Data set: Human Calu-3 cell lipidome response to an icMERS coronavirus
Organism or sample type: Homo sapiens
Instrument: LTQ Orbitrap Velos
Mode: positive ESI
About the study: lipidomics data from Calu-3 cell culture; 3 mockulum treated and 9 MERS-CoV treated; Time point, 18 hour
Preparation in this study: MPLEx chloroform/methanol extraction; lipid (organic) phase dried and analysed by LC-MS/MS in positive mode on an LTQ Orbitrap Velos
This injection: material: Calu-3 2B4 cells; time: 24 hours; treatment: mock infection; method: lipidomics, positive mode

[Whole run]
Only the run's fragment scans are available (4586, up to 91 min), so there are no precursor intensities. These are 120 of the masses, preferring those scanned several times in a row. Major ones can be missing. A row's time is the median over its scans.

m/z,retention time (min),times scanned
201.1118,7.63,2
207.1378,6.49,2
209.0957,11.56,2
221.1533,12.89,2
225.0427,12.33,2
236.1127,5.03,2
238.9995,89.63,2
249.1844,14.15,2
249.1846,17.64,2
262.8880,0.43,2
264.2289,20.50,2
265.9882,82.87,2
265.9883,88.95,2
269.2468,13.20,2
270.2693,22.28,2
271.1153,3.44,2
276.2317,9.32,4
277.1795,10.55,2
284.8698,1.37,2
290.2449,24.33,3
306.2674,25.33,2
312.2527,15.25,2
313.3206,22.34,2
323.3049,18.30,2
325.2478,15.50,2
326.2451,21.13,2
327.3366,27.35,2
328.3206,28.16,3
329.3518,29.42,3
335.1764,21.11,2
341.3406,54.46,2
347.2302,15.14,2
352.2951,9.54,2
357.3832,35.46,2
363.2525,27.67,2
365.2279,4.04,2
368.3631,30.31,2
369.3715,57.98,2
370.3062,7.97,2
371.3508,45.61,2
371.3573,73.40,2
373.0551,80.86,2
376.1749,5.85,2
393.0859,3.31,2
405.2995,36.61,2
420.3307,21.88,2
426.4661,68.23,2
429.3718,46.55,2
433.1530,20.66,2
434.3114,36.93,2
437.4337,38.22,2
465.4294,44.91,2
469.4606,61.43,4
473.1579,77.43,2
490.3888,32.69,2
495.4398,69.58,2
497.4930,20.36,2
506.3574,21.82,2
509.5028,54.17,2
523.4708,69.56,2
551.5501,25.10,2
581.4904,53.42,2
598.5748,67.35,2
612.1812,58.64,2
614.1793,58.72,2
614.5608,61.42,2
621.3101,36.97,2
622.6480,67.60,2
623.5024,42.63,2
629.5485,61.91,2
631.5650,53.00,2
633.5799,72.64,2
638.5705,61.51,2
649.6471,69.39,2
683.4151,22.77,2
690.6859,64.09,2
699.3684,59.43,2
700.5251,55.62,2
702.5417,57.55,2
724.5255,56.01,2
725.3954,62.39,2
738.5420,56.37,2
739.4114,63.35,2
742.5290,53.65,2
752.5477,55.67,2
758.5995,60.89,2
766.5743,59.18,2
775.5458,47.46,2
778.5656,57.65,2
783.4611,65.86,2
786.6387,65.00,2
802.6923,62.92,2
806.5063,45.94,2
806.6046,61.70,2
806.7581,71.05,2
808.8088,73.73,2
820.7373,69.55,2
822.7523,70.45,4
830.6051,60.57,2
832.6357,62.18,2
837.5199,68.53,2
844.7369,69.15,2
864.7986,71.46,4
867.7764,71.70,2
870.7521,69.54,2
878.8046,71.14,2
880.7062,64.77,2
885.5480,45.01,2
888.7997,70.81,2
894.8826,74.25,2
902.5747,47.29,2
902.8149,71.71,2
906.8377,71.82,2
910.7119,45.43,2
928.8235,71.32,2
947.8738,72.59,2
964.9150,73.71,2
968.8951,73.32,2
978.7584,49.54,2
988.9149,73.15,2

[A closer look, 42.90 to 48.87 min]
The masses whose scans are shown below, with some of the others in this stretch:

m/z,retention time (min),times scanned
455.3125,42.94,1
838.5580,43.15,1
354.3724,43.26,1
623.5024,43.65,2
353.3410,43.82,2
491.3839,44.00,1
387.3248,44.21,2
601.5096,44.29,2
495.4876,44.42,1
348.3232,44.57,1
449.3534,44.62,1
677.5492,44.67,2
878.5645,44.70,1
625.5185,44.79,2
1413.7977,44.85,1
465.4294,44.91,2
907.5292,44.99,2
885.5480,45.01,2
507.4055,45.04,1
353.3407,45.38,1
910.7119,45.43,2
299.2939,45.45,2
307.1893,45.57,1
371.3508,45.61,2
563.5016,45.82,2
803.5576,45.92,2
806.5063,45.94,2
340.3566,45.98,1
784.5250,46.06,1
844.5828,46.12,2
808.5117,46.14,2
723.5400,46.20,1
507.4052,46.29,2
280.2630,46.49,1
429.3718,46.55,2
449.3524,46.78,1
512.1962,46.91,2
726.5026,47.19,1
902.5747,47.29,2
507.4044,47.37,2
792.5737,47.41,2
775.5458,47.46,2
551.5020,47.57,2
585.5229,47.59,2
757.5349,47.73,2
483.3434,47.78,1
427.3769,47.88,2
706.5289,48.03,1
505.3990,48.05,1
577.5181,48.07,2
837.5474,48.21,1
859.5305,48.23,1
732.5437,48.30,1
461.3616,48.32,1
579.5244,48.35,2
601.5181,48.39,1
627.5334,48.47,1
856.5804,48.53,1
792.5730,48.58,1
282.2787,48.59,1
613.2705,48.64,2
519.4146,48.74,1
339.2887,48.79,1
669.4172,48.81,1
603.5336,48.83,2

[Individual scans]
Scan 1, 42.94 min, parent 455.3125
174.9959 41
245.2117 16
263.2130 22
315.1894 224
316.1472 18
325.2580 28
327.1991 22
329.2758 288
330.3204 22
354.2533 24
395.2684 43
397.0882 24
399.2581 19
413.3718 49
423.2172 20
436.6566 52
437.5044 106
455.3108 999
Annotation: Tentative composition C27H44NaO4+.

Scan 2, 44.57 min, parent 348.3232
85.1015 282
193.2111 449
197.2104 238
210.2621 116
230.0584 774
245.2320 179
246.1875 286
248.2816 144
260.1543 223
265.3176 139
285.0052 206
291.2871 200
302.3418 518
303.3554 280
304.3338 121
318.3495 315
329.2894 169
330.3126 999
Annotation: Precursor loses H2O to 330.3126, CO2 to 304.3338. By mass alone: 85.1015 C6H13+.

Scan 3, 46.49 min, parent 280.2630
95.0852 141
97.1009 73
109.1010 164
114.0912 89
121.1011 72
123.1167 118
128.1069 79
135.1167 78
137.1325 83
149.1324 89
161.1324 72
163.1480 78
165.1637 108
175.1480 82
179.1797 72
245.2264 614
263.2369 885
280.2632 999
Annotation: Likely the lipid FA 18:2 amide (C18H33NO, [M+H]+). (p = 0.73).
Assigned peaks:
- m/z 280.2632 C18H34NO+ precursor
- m/z 263.2369 C18H31O+
- m/z 245.2264 C18H29+
- m/z 179.1797 C13H23+
- m/z 165.1637 C12H21+
- m/z 163.1480 C12H19+
- m/z 149.1324 C11H17+
- m/z 137.1325 C10H17+
- m/z 135.1167 C10H15+
- m/z 128.1069 C7H14NO+
- m/z 123.1167 C9H15+
- m/z 121.1011 C9H13+
- m/z 114.0912 C6H12NO+
- m/z 109.1010 C8H13+
- m/z 97.1009 C7H13+
- m/z 95.0852 C7H11+

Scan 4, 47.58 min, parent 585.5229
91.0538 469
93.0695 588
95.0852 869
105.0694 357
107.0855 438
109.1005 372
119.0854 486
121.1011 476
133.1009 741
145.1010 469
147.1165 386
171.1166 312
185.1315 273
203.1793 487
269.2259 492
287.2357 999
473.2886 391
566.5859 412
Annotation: C39H69O3+; most likely C39H68O3 as [M+H]+. No structure assigned. (p = 0.72).
Chance of each structure for C39H68O3 [M+H]+:
- nonadecanoyl (5Z,8Z,11Z,14Z)-icosa-5,8,11,14-tetraenoate, CCCCCC=CCC=CCC=CCC=CCCCC(=O)OC(=O)CCCCCCCCCCCCCCCCCC, p=0.23
- CCCCCC=CCC=CCC=CCC=CCCCC(=O)OCC(=O)CCCCCCCCCCCCCCCCC (in silico), p=0.03
- something else, p=0.74
Assigned peaks:
- m/z 287.2357 C20H31O+
- m/z 269.2259 C20H29+
- m/z 203.1793 C15H23+
- m/z 185.1315 C14H17+
- m/z 171.1166 C13H15+
- m/z 147.1165 C11H15+
- m/z 145.1010 C11H13+
- m/z 133.1009 C10H13+
- m/z 121.1011 C9H13+
- m/z 119.0854 C9H11+
- m/z 109.1005 C8H13+
- m/z 107.0855 C8H11+
- m/z 105.0694 C8H9+
- m/z 95.0852 C7H11+
- m/z 93.0695 C7H9+
- m/z 91.0538 C7H7+

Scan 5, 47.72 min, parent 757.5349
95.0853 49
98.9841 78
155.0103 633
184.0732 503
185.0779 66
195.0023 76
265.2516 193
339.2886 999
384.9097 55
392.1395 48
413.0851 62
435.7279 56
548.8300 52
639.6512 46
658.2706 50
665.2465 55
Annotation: Formula candidates: C40H79NaO9P+, score 0.21.

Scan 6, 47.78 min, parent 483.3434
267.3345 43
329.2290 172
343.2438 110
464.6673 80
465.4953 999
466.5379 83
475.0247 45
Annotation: The ion is C29H48NaO4+. This scan alone may not settle the call. Much of the strong signal is not assigned to this ion.

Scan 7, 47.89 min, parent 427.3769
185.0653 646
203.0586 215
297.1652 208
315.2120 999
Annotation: The ion is C26H51O4+. This scan alone may not settle the call. Much of the strong signal is not assigned to this ion.

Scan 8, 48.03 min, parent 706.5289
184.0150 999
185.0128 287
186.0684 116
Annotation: Formula candidates: C38H78NO6P2+, score 0.32.

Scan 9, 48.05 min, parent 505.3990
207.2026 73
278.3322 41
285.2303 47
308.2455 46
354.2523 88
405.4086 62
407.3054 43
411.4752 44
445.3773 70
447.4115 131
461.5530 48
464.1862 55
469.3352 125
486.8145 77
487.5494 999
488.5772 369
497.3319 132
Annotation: Tentative composition C30H53N2O4+. This scan alone may not settle the call. Much of the strong signal is not assigned to this ion.

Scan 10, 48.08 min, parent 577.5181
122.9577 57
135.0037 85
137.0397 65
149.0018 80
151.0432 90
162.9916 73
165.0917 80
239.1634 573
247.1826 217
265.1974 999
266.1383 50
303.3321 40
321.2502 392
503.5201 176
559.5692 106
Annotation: Tentative composition C37H69O4+.

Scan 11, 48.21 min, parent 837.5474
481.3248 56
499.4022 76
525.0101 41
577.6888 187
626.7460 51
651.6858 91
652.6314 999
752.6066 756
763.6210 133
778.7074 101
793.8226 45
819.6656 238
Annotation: Tentative composition C43H82O13P+. This ion alone may not settle the call. Much of the strong signal is not assigned to this ion.

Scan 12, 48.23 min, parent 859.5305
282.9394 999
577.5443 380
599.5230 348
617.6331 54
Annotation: Tentative composition C43H81NaO13P+. This scan alone may not settle the call. Much of the strong signal is not assigned to this ion.

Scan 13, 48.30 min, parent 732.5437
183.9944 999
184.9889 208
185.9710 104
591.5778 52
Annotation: Tentative composition C40H77NO8P+. What was isolated is the M+2 isotope of that ion. (p = 0.53)

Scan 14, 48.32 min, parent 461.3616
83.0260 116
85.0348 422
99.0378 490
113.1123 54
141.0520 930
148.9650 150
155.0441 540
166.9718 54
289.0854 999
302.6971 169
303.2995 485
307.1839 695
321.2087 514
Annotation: The ion is C29H49O4+. This scan alone may not settle the call. Much of the strong signal is not assigned to this ion.

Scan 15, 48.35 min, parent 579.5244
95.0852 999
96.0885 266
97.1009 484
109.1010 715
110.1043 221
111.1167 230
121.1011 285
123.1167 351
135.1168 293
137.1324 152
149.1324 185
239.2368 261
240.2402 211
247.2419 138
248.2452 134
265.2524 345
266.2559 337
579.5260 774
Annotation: By mass alone: 149.1324 C11H17+, 137.1324 C10H17+, 135.1168 C10H15+, 123.1167 C9H15+, 121.1011 C9H13+, 111.1167 C8H15+, 109.1010 C8H13+, 97.1009 C7H13+, 95.0852 C7H11+.

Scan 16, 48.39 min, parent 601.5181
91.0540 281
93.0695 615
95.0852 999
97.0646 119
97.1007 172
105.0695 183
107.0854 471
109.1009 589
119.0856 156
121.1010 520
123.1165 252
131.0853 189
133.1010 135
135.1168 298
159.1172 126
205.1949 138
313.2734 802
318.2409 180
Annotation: Tentative composition C39H69O4+.
Assigned peaks:
- m/z 313.2734 C19H37O3+
- m/z 205.1949 C15H25+
- m/z 159.1172 C12H15+
- m/z 135.1168 C10H15+
- m/z 133.1010 C10H13+
- m/z 131.0853 C10H11+
- m/z 123.1165 C9H15+
- m/z 121.1010 C9H13+
- m/z 119.0856 C9H11+
- m/z 109.1009 C8H13+
- m/z 107.0854 C8H11+
- m/z 105.0695 C8H9+
- m/z 97.1007 C7H13+
- m/z 97.0646 C6H9O+
- m/z 95.0852 C7H11+
- m/z 93.0695 C7H9+
- m/z 91.0540 C7H7+

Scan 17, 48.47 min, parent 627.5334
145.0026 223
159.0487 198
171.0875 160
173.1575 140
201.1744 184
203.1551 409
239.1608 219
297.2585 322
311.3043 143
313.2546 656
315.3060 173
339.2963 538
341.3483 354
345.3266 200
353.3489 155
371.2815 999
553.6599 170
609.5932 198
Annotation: The ion is C41H71O4+. This scan alone may not settle the call. Much of the strong signal is not assigned to this ion.

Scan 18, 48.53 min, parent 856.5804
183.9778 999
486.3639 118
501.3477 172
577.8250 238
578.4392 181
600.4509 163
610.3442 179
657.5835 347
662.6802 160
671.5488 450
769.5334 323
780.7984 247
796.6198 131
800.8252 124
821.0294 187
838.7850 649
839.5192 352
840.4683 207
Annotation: Tentative composition C43H85NO13P+. What was isolated is the M+2 isotope of that ion.

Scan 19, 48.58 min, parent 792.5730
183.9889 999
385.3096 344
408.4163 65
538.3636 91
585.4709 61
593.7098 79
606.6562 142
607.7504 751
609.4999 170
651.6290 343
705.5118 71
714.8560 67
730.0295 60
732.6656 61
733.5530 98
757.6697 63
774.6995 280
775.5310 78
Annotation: Tentative composition C42H83NO10P+.

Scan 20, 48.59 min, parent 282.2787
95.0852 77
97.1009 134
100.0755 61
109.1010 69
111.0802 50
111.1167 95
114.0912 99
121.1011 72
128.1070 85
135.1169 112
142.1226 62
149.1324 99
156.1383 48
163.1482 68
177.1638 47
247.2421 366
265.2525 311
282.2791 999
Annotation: Tentatively the lipid FA 18:1 amide (C18H35NO, [M+H]+). (p = 0.61).
Assigned peaks:
- m/z 282.2791 C18H36NO+ precursor
- m/z 265.2525 C18H33O+
- m/z 247.2421 C18H31+
- m/z 156.1383 C9H18NO+
- m/z 149.1324 C11H17+
- m/z 142.1226 C8H16NO+
- m/z 135.1169 C10H15+
- m/z 128.1070 C7H14NO+
- m/z 121.1011 C9H13+
- m/z 114.0912 C6H12NO+
- m/z 111.1167 C8H15+
- m/z 111.0802 C7H11O+
- m/z 109.1010 C8H13+
- m/z 100.0755 C5H10NO+
- m/z 97.1009 C7H13+
- m/z 95.0852 C7H11+

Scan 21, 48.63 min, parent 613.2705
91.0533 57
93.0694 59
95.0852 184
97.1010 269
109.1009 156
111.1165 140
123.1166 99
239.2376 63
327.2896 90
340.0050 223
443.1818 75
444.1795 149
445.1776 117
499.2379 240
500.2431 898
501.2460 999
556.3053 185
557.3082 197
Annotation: By mass alone: 123.1166 C9H15+, 111.1165 C8H15+, 109.1009 C8H13+, 97.1010 C7H13+, 95.0852 C7H11+, 93.0694 C7H9+.

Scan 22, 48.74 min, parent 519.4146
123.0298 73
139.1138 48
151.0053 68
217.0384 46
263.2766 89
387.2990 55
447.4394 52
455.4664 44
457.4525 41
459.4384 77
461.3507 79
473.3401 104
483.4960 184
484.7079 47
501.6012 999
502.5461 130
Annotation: Tentative composition C31H55N2O4+. This scan alone may not settle the call. Much of the strong signal is not assigned to this ion.

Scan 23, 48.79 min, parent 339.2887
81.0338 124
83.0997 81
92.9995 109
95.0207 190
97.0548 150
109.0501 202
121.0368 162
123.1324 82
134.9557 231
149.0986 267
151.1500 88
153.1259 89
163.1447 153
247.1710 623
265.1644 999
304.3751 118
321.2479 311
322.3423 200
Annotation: The ion is C21H39O3+. This scan alone may not settle the call. Much of the strong signal is not assigned to this ion.

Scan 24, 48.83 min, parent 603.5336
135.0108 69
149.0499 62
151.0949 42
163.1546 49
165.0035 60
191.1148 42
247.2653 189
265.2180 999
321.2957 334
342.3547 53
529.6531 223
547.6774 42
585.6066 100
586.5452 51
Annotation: Tentative composition C39H71O4+.

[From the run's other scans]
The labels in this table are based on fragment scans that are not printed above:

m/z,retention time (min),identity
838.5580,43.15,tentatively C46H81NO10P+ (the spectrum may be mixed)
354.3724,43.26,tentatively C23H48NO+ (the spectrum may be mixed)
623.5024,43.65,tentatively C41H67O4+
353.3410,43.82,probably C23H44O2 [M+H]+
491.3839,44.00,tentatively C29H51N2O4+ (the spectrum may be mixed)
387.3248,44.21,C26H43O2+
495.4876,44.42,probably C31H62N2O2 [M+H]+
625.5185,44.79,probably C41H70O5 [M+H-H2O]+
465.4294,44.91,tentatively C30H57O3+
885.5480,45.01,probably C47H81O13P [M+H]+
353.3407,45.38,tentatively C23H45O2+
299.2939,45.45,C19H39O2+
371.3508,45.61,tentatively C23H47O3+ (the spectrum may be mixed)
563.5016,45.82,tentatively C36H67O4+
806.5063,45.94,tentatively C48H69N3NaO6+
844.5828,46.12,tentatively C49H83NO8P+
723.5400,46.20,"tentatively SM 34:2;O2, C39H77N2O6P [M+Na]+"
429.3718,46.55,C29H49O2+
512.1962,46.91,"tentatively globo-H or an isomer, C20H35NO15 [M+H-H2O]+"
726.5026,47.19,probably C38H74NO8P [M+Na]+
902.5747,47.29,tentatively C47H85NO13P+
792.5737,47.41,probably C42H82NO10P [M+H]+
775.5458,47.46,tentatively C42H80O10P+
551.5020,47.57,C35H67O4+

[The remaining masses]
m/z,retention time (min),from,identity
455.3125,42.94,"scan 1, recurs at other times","tentatively C27H44NaO4+ (perhaps background, or a peak's tail)"
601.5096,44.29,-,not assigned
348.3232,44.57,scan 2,not assigned
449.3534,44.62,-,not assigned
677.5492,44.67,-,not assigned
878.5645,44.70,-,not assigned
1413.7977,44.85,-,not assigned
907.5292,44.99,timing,probably [M+Na]+ of the molecule that gives 885.5480 (C47H81O13P)
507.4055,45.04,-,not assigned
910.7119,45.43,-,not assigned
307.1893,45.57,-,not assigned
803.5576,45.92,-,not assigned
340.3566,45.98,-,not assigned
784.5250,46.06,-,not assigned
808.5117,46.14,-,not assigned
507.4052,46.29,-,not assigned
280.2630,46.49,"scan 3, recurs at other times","likely FA 18:2 amide, C18H33NO [M+H]+ (perhaps background, or a peak's tail)"
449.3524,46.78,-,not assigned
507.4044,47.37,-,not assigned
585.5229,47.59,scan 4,probably C39H68O3 [M+H]+
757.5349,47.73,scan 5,not assigned
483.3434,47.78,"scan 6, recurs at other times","probably C29H48NaO4+ (the spectrum may be mixed) (perhaps background, or a peak's tail)"
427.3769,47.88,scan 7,probably C26H51O4+ (the spectrum may be mixed)
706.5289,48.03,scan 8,not assigned
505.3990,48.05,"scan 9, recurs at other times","tentatively C30H53N2O4+ (the spectrum may be mixed) (perhaps background, or a peak's tail)"
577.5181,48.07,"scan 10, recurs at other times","tentatively C37H69O4+ (perhaps background, or a peak's tail)"
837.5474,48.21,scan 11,tentatively C43H82O13P+ (the spectrum may be mixed)
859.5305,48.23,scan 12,tentatively C43H81NaO13P+ (the spectrum may be mixed)
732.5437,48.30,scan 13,perhaps an isotope peak of C40H77NO8P+
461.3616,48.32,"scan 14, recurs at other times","probably C29H49O4+ (the spectrum may be mixed) (perhaps background, or a peak's tail)"
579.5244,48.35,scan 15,not assigned
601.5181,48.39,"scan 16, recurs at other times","tentatively C39H69O4+ (perhaps background, or a peak's tail)"
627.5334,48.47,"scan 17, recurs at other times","probably C41H71O4+ (the spectrum may be mixed) (perhaps background, or a peak's tail)"
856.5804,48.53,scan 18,perhaps an isotope peak of C43H85NO13P+
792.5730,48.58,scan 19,tentatively C42H83NO10P+
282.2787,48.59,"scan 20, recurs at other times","tentatively FA 18:1 amide, C18H35NO [M+H]+, usually a lab contaminant (perhaps background, or a peak's tail)"
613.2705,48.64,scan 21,not assigned
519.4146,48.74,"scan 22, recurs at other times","tentatively C31H55N2O4+ (the spectrum may be mixed) (perhaps background, or a peak's tail)"
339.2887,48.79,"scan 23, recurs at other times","probably C21H39O3+ (the spectrum may be mixed) (perhaps background, or a peak's tail)"
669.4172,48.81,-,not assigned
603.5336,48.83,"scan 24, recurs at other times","tentatively C39H71O4+ (perhaps background, or a peak's tail)"

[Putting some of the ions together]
- At 45.01 min, 2 masses probably come from one molecule, C47H81O13P: 885.5480 [M+H]+ and 907.5292 [M+Na]+.